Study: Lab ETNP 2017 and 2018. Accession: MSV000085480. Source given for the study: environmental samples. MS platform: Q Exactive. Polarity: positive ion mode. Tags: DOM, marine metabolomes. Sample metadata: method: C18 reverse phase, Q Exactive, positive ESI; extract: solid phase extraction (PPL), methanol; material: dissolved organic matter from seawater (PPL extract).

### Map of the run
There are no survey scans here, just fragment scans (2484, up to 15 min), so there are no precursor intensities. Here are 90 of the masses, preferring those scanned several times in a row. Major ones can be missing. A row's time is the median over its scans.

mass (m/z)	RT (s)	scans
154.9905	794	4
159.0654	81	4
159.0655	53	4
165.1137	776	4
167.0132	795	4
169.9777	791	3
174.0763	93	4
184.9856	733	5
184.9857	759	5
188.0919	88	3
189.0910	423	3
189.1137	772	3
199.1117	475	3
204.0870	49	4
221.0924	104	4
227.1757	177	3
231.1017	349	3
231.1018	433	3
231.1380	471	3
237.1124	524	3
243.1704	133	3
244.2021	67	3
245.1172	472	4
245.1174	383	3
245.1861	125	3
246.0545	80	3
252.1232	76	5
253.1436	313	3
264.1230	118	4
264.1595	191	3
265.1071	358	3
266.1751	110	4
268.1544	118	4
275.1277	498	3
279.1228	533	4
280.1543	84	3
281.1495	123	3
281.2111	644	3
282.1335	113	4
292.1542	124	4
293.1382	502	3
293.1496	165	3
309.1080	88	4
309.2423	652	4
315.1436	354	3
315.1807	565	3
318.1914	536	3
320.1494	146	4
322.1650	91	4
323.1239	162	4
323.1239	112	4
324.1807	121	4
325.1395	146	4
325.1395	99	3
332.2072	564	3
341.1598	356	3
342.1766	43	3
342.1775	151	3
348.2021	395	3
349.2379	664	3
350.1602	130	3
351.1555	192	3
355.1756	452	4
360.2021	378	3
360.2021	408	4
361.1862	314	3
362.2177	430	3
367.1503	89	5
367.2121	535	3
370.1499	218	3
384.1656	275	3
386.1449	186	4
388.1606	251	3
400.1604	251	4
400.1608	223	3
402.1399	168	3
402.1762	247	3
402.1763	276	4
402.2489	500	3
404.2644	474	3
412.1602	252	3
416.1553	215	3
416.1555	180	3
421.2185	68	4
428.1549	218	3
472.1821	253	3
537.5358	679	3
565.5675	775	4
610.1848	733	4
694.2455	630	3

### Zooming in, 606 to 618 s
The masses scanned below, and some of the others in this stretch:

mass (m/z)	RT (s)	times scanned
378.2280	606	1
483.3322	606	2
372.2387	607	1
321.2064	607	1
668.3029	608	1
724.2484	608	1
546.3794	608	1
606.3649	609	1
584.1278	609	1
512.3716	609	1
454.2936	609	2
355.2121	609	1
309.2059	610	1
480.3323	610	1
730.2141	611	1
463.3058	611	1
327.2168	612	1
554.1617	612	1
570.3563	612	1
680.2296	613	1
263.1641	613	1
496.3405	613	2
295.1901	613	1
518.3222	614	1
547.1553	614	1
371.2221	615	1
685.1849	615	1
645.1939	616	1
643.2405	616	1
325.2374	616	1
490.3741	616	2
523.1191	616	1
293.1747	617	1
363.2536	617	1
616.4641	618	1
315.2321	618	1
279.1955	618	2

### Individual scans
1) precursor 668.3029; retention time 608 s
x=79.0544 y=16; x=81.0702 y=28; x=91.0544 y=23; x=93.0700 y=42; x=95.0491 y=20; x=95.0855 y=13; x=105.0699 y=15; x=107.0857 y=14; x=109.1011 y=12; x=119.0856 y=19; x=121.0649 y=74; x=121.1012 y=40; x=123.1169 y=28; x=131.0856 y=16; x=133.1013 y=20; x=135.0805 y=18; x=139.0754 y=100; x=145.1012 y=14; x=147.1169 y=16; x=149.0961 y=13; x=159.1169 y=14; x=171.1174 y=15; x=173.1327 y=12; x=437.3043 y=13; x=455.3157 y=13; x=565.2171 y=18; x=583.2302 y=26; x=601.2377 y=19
By mass alone: 173.1327 C13H17+, 171.1174 C13H15+, 159.1169 C12H15+, 149.0961 C10H13O+, 147.1169 C11H15+, 145.1012 C11H13+, 135.0805 C9H11O+, 133.1013 C10H13+, 131.0856 C10H11+, 123.1169 C9H15+, 121.1012 C9H13+, 121.0649 C8H9O+, 119.0856 C9H11+, 109.1011 C8H13+, 107.0857 C8H11+, 105.0699 C8H9+, 95.0855 C7H11+, 95.0491 C6H7O+, 93.0700 C7H9+, 91.0544 C7H7+, 81.0702 C6H9+, 79.0544 C6H7+. No formula scored well. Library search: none.

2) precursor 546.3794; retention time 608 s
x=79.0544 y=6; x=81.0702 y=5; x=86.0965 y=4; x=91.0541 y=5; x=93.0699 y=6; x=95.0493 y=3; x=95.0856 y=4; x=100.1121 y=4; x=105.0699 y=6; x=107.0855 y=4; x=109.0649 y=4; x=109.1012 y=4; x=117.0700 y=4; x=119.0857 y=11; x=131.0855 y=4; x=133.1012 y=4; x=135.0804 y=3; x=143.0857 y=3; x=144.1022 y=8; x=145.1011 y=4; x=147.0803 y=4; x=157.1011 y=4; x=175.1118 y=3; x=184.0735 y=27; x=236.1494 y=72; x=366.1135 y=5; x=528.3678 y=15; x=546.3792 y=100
LDGTS 22:6, C32H51NO6, [M+H]+; lyso-DGTS or lyso-DGTA betaine lipid by its class-specific fragments.
Peak assignments: m/z 79.0544 C6H7+ | m/z 81.0702 C6H9+ | m/z 91.0541 C7H7+ | m/z 93.0699 C7H9+ | m/z 95.0493 C6H7O+ | m/z 95.0856 C7H11+ | m/z 100.1121 C6H14N+ | m/z 105.0699 C8H9+ | m/z 107.0855 C8H11+ | m/z 109.0649 C7H9O+ | m/z 109.1012 C8H13+ | m/z 117.0700 C9H9+ | m/z 119.0857 C9H11+ | m/z 131.0855 C10H11+ | m/z 133.1012 C10H13+ | m/z 135.0804 C9H11O+ | m/z 143.0857 C11H11+ | m/z 144.1022 C7H14NO2+ | m/z 145.1011 C11H13+ | m/z 147.0803 C10H11O+ | m/z 157.1011 C12H13+ | m/z 175.1118 C12H15O+ | m/z 236.1494 C10H22NO5+ | m/z 528.3678 C32H50NO5+ (H2O lost) | m/z 546.3792 C32H52NO6+ precursor

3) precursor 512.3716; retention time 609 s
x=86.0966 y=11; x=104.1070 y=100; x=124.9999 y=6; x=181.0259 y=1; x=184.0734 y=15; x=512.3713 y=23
Ion formula C25H55NO7P+; adduct and structure open. Estimated probability 0.99. Likely class: Glycerophospholipids.
Peak assignments: m/z 86.0966 C5H12N+ | m/z 104.1070 C5H14NO+ | m/z 124.9999 C2H6O4P+ | m/z 184.0734 C5H15NO4P+ | m/z 512.3713 C25H55NO7P+ precursor

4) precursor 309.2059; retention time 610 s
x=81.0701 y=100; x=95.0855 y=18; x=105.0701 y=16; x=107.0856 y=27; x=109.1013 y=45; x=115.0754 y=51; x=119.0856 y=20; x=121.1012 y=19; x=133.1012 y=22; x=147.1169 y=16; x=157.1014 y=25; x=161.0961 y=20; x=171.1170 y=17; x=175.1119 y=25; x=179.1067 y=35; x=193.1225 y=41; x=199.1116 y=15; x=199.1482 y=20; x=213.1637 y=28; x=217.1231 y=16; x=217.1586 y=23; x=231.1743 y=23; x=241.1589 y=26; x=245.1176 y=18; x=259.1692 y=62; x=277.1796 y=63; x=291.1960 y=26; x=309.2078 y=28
Ion formula C18H29O4+; adduct and structure open. Estimated probability 1.00.
Peak assignments: m/z 81.0701 C6H9+ | m/z 95.0855 C7H11+ | m/z 105.0701 C8H9+ | m/z 107.0856 C8H11+ | m/z 109.1013 C8H13+ | m/z 115.0754 C6H11O2+ | m/z 119.0856 C9H11+ | m/z 121.1012 C9H13+ | m/z 133.1012 C10H13+ | m/z 147.1169 C11H15+ | m/z 157.1014 C12H13+ | m/z 161.0961 C11H13O+ | m/z 175.1119 C12H15O+ | m/z 179.1067 C11H15O2+ | m/z 193.1225 C12H17O2+ | m/z 199.1482 C15H19+ | m/z 213.1637 C16H21+ | m/z 217.1586 C15H21O+ (C3H8O3 lost) | m/z 231.1743 C16H23O+ (C2H6O3 lost) | m/z 241.1589 C17H21O+ | m/z 259.1692 C17H23O2+ | m/z 277.1796 C17H25O3+ (CH4O lost) | m/z 291.1960 C18H27O3+ (H2O lost) | m/z 309.2078 C18H29O4+ precursor

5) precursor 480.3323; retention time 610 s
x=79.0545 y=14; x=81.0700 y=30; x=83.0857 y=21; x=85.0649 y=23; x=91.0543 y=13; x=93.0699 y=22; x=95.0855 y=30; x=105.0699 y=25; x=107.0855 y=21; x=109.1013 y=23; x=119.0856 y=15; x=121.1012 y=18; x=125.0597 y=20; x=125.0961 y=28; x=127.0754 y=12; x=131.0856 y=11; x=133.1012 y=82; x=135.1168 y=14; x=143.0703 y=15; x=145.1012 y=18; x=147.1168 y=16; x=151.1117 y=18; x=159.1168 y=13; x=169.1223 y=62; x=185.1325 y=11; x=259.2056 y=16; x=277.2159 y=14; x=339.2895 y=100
Ion formula C27H46NO6+; adduct and structure open. Estimated probability 1.00.
Peak assignments: m/z 79.0545 C6H7+ | m/z 81.0700 C6H9+ | m/z 83.0857 C6H11+ | m/z 85.0649 C5H9O+ | m/z 91.0543 C7H7+ | m/z 93.0699 C7H9+ | m/z 95.0855 C7H11+ | m/z 105.0699 C8H9+ | m/z 107.0855 C8H11+ | m/z 109.1013 C8H13+ | m/z 119.0856 C9H11+ | m/z 121.1012 C9H13+ | m/z 125.0597 C7H9O2+ | m/z 125.0961 C8H13O+ | m/z 127.0754 C7H11O2+ | m/z 131.0856 C10H11+ | m/z 133.1012 C10H13+ | m/z 135.1168 C10H15+ | m/z 143.0703 C7H11O3+ | m/z 145.1012 C11H13+ | m/z 147.1168 C11H15+ | m/z 151.1117 C10H15O+ | m/z 159.1168 C12H15+ | m/z 169.1223 C10H17O2+ | m/z 185.1325 C14H17+ | m/z 259.2056 C18H27O+ | m/z 277.2159 C18H29O2+ | m/z 339.2895 C21H39O3+

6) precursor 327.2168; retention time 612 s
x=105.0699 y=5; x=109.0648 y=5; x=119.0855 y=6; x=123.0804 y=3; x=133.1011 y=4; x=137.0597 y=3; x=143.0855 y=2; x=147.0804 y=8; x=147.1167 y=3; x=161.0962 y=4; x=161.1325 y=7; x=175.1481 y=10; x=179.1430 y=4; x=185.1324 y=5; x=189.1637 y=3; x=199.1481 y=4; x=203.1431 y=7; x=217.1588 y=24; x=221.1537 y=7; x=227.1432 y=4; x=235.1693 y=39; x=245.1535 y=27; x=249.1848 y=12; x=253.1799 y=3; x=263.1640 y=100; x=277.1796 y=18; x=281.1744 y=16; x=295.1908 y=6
C18H31O5+; most likely C18H30O5 as [M+H]+. No structure assigned. Estimated probability 0.95.
Peak assignments: m/z 105.0699 C8H9+ | m/z 109.0648 C7H9O+ | m/z 119.0855 C9H11+ | m/z 147.0804 C10H11O+ | m/z 161.0962 C11H13O+ | m/z 161.1325 C12H17+ | m/z 175.1481 C13H19+ | m/z 179.1430 C12H19O+ | m/z 199.1481 C15H19+ | m/z 217.1588 C15H21O+ | m/z 221.1537 C14H21O2+ | m/z 227.1432 C16H19O+ | m/z 235.1693 C15H23O2+ (C3H8O3 lost) | m/z 245.1535 C16H21O2+ | m/z 249.1848 C16H25O2+ (C2H6O3 lost) | m/z 263.1640 C16H23O3+ | m/z 277.1796 C17H25O3+ | m/z 281.1744 C16H25O4+ (C2H6O lost) | m/z 295.1908 C17H27O4+ (CH4O lost)

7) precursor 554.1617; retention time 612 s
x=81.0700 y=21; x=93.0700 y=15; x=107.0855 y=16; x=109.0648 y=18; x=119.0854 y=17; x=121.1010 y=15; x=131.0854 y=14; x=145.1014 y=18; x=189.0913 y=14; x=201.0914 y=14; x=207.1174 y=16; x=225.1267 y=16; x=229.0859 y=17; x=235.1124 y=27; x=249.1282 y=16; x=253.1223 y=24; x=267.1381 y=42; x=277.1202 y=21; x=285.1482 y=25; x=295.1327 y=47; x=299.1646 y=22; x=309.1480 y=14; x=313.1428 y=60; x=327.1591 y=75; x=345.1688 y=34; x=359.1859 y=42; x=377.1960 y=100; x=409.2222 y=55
By mass alone: 145.1014 C11H13+, 131.0854 C10H11+, 121.1010 C9H13+, 119.0854 C9H11+, 109.0648 C7H9O+, 107.0855 C8H11+, 93.0700 C7H9+, 81.0700 C6H9+. Tentative formulas, best first: C23H28N3O13+, score 0.10. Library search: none.

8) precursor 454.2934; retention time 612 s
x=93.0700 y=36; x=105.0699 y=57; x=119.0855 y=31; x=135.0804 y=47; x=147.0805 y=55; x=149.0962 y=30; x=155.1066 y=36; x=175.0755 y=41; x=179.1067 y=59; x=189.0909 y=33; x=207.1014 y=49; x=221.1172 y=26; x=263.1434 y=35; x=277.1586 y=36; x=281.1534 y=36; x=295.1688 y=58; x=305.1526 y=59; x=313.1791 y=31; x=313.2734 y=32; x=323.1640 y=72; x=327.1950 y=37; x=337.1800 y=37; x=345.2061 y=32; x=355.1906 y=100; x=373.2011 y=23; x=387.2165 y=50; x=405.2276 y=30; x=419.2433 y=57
Lipid: LPE 16:0 (C21H44NO7P, [M+H]+).
Peak assignments: m/z 93.0700 C7H9+ | m/z 105.0699 C8H9+ | m/z 119.0855 C9H11+ | m/z 135.0804 C9H11O+ | m/z 147.0805 C10H11O+ | m/z 149.0962 C10H13O+ | m/z 155.1066 C9H15O2+ | m/z 175.0755 C11H11O2+ | m/z 179.1067 C11H15O2+ | m/z 189.0909 C12H13O2+ | m/z 207.1014 C12H15O3+ | m/z 221.1172 C13H17O3+ | m/z 313.2734 C19H37O3+

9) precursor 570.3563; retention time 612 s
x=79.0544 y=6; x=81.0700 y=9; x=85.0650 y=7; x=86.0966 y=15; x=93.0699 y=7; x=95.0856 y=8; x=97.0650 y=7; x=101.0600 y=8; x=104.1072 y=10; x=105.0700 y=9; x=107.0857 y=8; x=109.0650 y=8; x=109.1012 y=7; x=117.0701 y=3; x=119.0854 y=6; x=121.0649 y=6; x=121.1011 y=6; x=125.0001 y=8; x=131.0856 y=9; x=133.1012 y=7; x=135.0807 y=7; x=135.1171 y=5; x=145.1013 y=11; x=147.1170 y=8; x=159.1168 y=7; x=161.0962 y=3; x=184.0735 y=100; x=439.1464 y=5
LPC 22:5, C30H52NO7P, [M+H]+; lysophosphatidylcholine by its class-specific fragments. The chain is known only by its carbons and double bonds.
Peak assignments: m/z 79.0544 C6H7+ | m/z 81.0700 C6H9+ | m/z 85.0650 C5H9O+ | m/z 86.0966 C5H12N+ | m/z 93.0699 C7H9+ | m/z 95.0856 C7H11+ | m/z 97.0650 C6H9O+ | m/z 101.0600 C5H9O2+ | m/z 104.1072 C5H14NO+ | m/z 105.0700 C8H9+ | m/z 107.0857 C8H11+ | m/z 109.0650 C7H9O+ | m/z 109.1012 C8H13+ | m/z 119.0854 C9H11+ | m/z 121.0649 C8H9O+ | m/z 121.1011 C9H13+ | m/z 125.0001 C2H6O4P+ | m/z 131.0856 C10H11+ | m/z 133.1012 C10H13+ | m/z 135.0807 C9H11O+ | m/z 135.1171 C10H15+ | m/z 145.1013 C11H13+ | m/z 147.1170 C11H15+ | m/z 159.1168 C12H15+ | m/z 184.0735 C5H15NO4P+

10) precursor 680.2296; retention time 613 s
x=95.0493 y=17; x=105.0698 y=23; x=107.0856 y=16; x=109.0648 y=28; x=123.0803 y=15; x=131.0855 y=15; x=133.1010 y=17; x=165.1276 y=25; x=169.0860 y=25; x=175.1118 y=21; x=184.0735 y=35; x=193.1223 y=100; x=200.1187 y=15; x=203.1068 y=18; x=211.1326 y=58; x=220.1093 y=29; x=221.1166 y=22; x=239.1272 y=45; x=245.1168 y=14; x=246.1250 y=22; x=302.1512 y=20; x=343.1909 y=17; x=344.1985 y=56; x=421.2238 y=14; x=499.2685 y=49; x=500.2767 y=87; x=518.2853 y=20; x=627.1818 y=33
By mass alone: 165.1276 C11H17O+, 133.1010 C10H13+, 131.0855 C10H11+, 123.0803 C8H11O+, 109.0648 C7H9O+, 107.0856 C8H11+, 105.0698 C8H9+, 95.0493 C6H7O+. Tentative formulas, best first: C30H38N3O15+, score 0.08. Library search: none.

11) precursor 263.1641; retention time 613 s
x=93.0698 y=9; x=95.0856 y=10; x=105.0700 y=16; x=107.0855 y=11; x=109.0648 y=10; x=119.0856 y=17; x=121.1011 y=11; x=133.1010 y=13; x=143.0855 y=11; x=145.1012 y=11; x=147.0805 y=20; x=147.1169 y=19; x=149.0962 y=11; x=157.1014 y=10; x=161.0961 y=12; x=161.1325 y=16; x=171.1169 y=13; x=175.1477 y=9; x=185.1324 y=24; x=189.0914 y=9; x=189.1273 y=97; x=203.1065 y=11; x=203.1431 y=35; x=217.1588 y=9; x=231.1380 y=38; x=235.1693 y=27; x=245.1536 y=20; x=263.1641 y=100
Ion formula C16H23O3+; adduct and structure open. Estimated probability 1.00.
Peak assignments: m/z 93.0698 C7H9+ | m/z 95.0856 C7H11+ | m/z 105.0700 C8H9+ | m/z 107.0855 C8H11+ | m/z 109.0648 C7H9O+ | m/z 119.0856 C9H11+ | m/z 121.1011 C9H13+ | m/z 133.1010 C10H13+ | m/z 143.0855 C11H11+ | m/z 145.1012 C11H13+ | m/z 147.0805 C10H11O+ | m/z 147.1169 C11H15+ | m/z 149.0962 C10H13O+ | m/z 157.1014 C12H13+ | m/z 161.0961 C11H13O+ | m/z 161.1325 C12H17+ | m/z 171.1169 C13H15+ (C3H8O3 lost) | m/z 175.1477 C13H19+ (C3H4O3 lost) | m/z 185.1324 C14H17+ (C2H6O3 lost) | m/z 189.0914 C12H13O2+ (C4H10O lost) | m/z 189.1273 C13H17O+ (C3H6O2 lost) | m/z 203.1065 C13H15O2+ (C3H8O lost) | m/z 203.1431 C14H19O+ (C2H4O2 lost) | m/z 217.1588 C15H21O+ (CH2O2 lost) | m/z 231.1380 C15H19O2+ (CH4O lost) | m/z 235.1693 C15H23O2+ (CO lost) | m/z 245.1536 C16H21O2+ (H2O lost) | m/z 263.1641 C16H23O3+ precursor

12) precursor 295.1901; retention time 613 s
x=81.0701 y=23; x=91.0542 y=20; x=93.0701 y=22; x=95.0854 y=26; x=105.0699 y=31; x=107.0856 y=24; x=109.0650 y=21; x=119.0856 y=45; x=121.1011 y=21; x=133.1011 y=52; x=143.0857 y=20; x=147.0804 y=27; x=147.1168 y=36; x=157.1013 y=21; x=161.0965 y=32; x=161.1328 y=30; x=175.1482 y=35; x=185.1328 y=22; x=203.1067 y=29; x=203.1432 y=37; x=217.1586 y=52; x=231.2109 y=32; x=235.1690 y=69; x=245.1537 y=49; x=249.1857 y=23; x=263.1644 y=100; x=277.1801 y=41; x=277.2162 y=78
Ion formula C17H27O4+; adduct and structure open. Estimated probability 1.00.
Peak assignments: m/z 81.0701 C6H9+ | m/z 91.0542 C7H7+ | m/z 93.0701 C7H9+ | m/z 95.0854 C7H11+ | m/z 105.0699 C8H9+ | m/z 107.0856 C8H11+ | m/z 109.0650 C7H9O+ | m/z 119.0856 C9H11+ | m/z 121.1011 C9H13+ | m/z 133.1011 C10H13+ | m/z 143.0857 C11H11+ | m/z 147.0804 C10H11O+ | m/z 147.1168 C11H15+ | m/z 157.1013 C12H13+ | m/z 161.0965 C11H13O+ | m/z 161.1328 C12H17+ | m/z 175.1482 C13H19+ | m/z 185.1328 C14H17+ | m/z 203.1432 C14H19O+ (C3H8O3 lost) | m/z 217.1586 C15H21O+ (C2H6O3 lost) | m/z 235.1690 C15H23O2+ (C2H4O2 lost) | m/z 245.1537 C16H21O2+ | m/z 249.1857 C16H25O2+ (CH2O2 lost) | m/z 263.1644 C16H23O3+ (CH4O lost) | m/z 277.1801 C17H25O3+ (H2O lost)

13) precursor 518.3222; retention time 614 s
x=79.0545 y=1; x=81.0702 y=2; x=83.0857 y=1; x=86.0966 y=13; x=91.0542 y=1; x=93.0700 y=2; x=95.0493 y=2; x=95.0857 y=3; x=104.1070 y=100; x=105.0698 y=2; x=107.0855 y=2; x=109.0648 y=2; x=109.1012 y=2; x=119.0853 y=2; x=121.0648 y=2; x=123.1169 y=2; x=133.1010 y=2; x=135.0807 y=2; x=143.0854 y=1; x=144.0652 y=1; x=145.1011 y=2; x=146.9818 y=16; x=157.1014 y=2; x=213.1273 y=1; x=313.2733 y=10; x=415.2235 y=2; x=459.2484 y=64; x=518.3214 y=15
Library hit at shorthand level: LPC 16:0 | C24H50NO7P | [M+Na]+. Branching and the place of the chain on the backbone are not determined.
Peak assignments: m/z 81.0702 C6H9+ | m/z 83.0857 C6H11+ | m/z 86.0966 C5H12N+ | m/z 95.0857 C7H11+ | m/z 104.1070 C5H14NO+ | m/z 109.1012 C8H13+ | m/z 146.9818 C2H5NaO4P+ | m/z 313.2733 C19H37O3+ | m/z 415.2235 C19H37NaO6P+ | m/z 459.2484 C21H41NaO7P+ (C3H9N lost) | m/z 518.3214 C24H50NNaO7P+ precursor

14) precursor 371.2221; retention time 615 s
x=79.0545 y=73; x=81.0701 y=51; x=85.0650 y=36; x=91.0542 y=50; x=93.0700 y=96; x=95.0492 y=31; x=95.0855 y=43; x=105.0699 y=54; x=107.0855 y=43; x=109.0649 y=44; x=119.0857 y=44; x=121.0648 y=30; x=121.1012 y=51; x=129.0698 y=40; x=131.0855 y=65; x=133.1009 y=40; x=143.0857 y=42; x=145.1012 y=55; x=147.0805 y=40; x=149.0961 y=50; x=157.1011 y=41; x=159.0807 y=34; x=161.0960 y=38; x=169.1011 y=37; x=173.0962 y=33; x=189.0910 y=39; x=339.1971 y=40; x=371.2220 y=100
Ion formula C23H31O4+; adduct and structure open. Estimated probability 0.99.
Peak assignments: m/z 79.0545 C6H7+ | m/z 81.0701 C6H9+ | m/z 85.0650 C5H9O+ | m/z 91.0542 C7H7+ | m/z 93.0700 C7H9+ | m/z 95.0492 C6H7O+ | m/z 95.0855 C7H11+ | m/z 105.0699 C8H9+ | m/z 107.0855 C8H11+ | m/z 109.0649 C7H9O+ | m/z 119.0857 C9H11+ | m/z 121.0648 C8H9O+ | m/z 121.1012 C9H13+ | m/z 129.0698 C10H9+ | m/z 131.0855 C10H11+ | m/z 133.1009 C10H13+ | m/z 143.0857 C11H11+ | m/z 145.1012 C11H13+ | m/z 147.0805 C10H11O+ | m/z 149.0961 C10H13O+ | m/z 157.1011 C12H13+ | m/z 159.0807 C11H11O+ | m/z 161.0960 C11H13O+ | m/z 169.1011 C13H13+ | m/z 173.0962 C12H13O+ | m/z 189.0910 C12H13O2+ | m/z 371.2220 C23H31O4+ precursor

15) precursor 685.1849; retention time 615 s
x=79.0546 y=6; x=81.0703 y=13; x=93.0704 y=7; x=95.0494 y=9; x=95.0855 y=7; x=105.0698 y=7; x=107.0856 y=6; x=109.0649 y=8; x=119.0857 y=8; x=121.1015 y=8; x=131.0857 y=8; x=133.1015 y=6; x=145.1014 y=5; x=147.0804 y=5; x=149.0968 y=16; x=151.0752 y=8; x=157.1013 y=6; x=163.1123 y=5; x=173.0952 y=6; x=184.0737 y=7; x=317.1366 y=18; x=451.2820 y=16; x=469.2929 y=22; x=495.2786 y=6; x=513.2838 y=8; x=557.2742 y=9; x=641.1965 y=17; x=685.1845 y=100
By mass alone: 163.1123 C11H15O+, 157.1013 C12H13+, 145.1014 C11H13+, 133.1015 C10H13+, 131.0857 C10H11+, 121.1015 C9H13+, 119.0857 C9H11+, 109.0649 C7H9O+, 107.0856 C8H11+, 105.0698 C8H9+, 95.0855 C7H11+, 95.0494 C6H7O+, 93.0704 C7H9+, 81.0703 C6H9+, 79.0546 C6H7+. No formula scored well. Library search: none.

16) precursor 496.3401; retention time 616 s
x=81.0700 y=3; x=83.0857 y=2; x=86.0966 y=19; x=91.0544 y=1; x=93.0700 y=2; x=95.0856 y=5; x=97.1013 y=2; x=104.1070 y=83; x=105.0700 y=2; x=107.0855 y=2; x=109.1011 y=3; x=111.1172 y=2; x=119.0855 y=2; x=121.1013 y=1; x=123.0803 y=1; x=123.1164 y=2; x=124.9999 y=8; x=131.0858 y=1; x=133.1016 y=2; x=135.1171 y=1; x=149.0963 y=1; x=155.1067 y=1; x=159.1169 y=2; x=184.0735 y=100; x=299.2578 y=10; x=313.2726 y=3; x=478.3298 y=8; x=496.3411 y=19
Comes out with scan 13, and together they fit one molecule, C24H50NO7P, as [M+Na]+ there and [M+H]+ here. Fragments are those of a lysophosphatidylcholine. Mass fits LPC 16:0, C24H50NO7P, as [M+H]+.
Peak assignments: m/z 86.0966 C5H12N+ | m/z 95.0856 C7H11+ | m/z 104.1070 C5H14NO+ | m/z 124.9999 C2H6O4P+ | m/z 184.0735 C5H15NO4P+ | m/z 299.2578 C18H35O3+ | m/z 478.3298 C24H49NO6P+ (H2O lost) | m/z 496.3411 C24H51NO7P+ precursor

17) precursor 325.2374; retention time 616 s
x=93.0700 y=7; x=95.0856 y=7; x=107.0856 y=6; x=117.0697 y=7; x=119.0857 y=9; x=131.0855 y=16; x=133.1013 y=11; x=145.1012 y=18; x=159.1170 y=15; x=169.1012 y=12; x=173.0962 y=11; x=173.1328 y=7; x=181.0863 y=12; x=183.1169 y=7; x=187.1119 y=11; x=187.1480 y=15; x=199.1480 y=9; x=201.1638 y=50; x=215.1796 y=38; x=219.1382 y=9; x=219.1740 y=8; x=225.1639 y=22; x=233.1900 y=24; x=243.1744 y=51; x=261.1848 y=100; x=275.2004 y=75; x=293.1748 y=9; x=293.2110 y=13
Ion formula C19H33O4+; adduct and structure open. Estimated probability 0.94.
Peak assignments: m/z 93.0700 C7H9+ | m/z 95.0856 C7H11+ | m/z 107.0856 C8H11+ | m/z 117.0697 C9H9+ | m/z 119.0857 C9H11+ | m/z 131.0855 C10H11+ | m/z 133.1013 C10H13+ | m/z 145.1012 C11H13+ | m/z 159.1170 C12H15+ | m/z 169.1012 C13H13+ | m/z 173.0962 C12H13O+ | m/z 173.1328 C13H17+ | m/z 181.0863 C10H13O3+ | m/z 215.1796 C16H23+ | m/z 219.1740 C15H23O+ | m/z 225.1639 C17H21+ | m/z 233.1900 C16H25O+ (C3H8O3 lost) | m/z 243.1744 C17H23O+ | m/z 261.1848 C17H25O2+ | m/z 275.2004 C18H27O2+ | m/z 293.2110 C18H29O3+ (CH4O lost)

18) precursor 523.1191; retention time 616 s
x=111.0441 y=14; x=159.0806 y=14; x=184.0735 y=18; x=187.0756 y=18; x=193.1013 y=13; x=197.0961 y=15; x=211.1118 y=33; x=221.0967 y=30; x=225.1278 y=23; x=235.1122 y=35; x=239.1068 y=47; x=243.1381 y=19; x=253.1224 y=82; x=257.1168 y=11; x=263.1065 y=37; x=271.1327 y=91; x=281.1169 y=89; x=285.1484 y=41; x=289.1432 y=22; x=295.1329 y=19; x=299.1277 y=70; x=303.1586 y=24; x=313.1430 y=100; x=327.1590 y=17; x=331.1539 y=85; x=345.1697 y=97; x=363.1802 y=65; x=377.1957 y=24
By mass alone: 111.0441 C6H7O2+. No formula scored well. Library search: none.

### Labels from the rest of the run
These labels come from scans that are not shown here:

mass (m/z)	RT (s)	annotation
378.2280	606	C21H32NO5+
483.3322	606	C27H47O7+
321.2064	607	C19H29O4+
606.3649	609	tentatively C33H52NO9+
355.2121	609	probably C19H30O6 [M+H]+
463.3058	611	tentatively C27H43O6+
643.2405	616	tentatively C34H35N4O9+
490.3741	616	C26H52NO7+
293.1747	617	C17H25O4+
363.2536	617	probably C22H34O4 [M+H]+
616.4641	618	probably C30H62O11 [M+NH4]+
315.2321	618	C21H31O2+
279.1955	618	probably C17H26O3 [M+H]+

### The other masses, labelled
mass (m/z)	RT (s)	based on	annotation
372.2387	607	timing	probably [M+NH4]+ of the molecule that gives 355.2121 (C19H30O6)
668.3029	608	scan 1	unassigned
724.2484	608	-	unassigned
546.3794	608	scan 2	LDGTS 22:6, C32H51NO6 [M+H]+
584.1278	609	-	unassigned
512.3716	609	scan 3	C25H55NO7P+
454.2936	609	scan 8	LPE 16:0, C21H44NO7P [M+H]+
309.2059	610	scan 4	C18H29O4+
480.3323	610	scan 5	C27H46NO6+
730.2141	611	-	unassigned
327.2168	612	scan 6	probably C18H30O5 [M+H]+
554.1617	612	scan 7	unassigned
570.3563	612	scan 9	LPC 22:5, C30H52NO7P [M+H]+
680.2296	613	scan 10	unassigned
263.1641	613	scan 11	C16H23O3+
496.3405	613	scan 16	LPC 16:0, C24H50NO7P [M+H]+
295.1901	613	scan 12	C17H27O4+
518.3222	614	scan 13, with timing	probably [M+Na]+ of the molecule that gives 496.3405 (LPC 16:0)
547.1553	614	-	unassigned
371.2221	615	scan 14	C23H31O4+
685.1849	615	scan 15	unassigned
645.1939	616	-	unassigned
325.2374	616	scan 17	C19H33O4+
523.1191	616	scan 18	unassigned

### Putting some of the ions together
- At 609 s, 2 masses probably come from one molecule, C19H30O6: 355.2121 [M+H]+ and 372.2387 [M+NH4]+.
- At 613 s, 2 masses probably come from one molecule, LPC 16:0 (C24H50NO7P): 496.3405 [M+H]+ and 518.3222 [M+Na]+.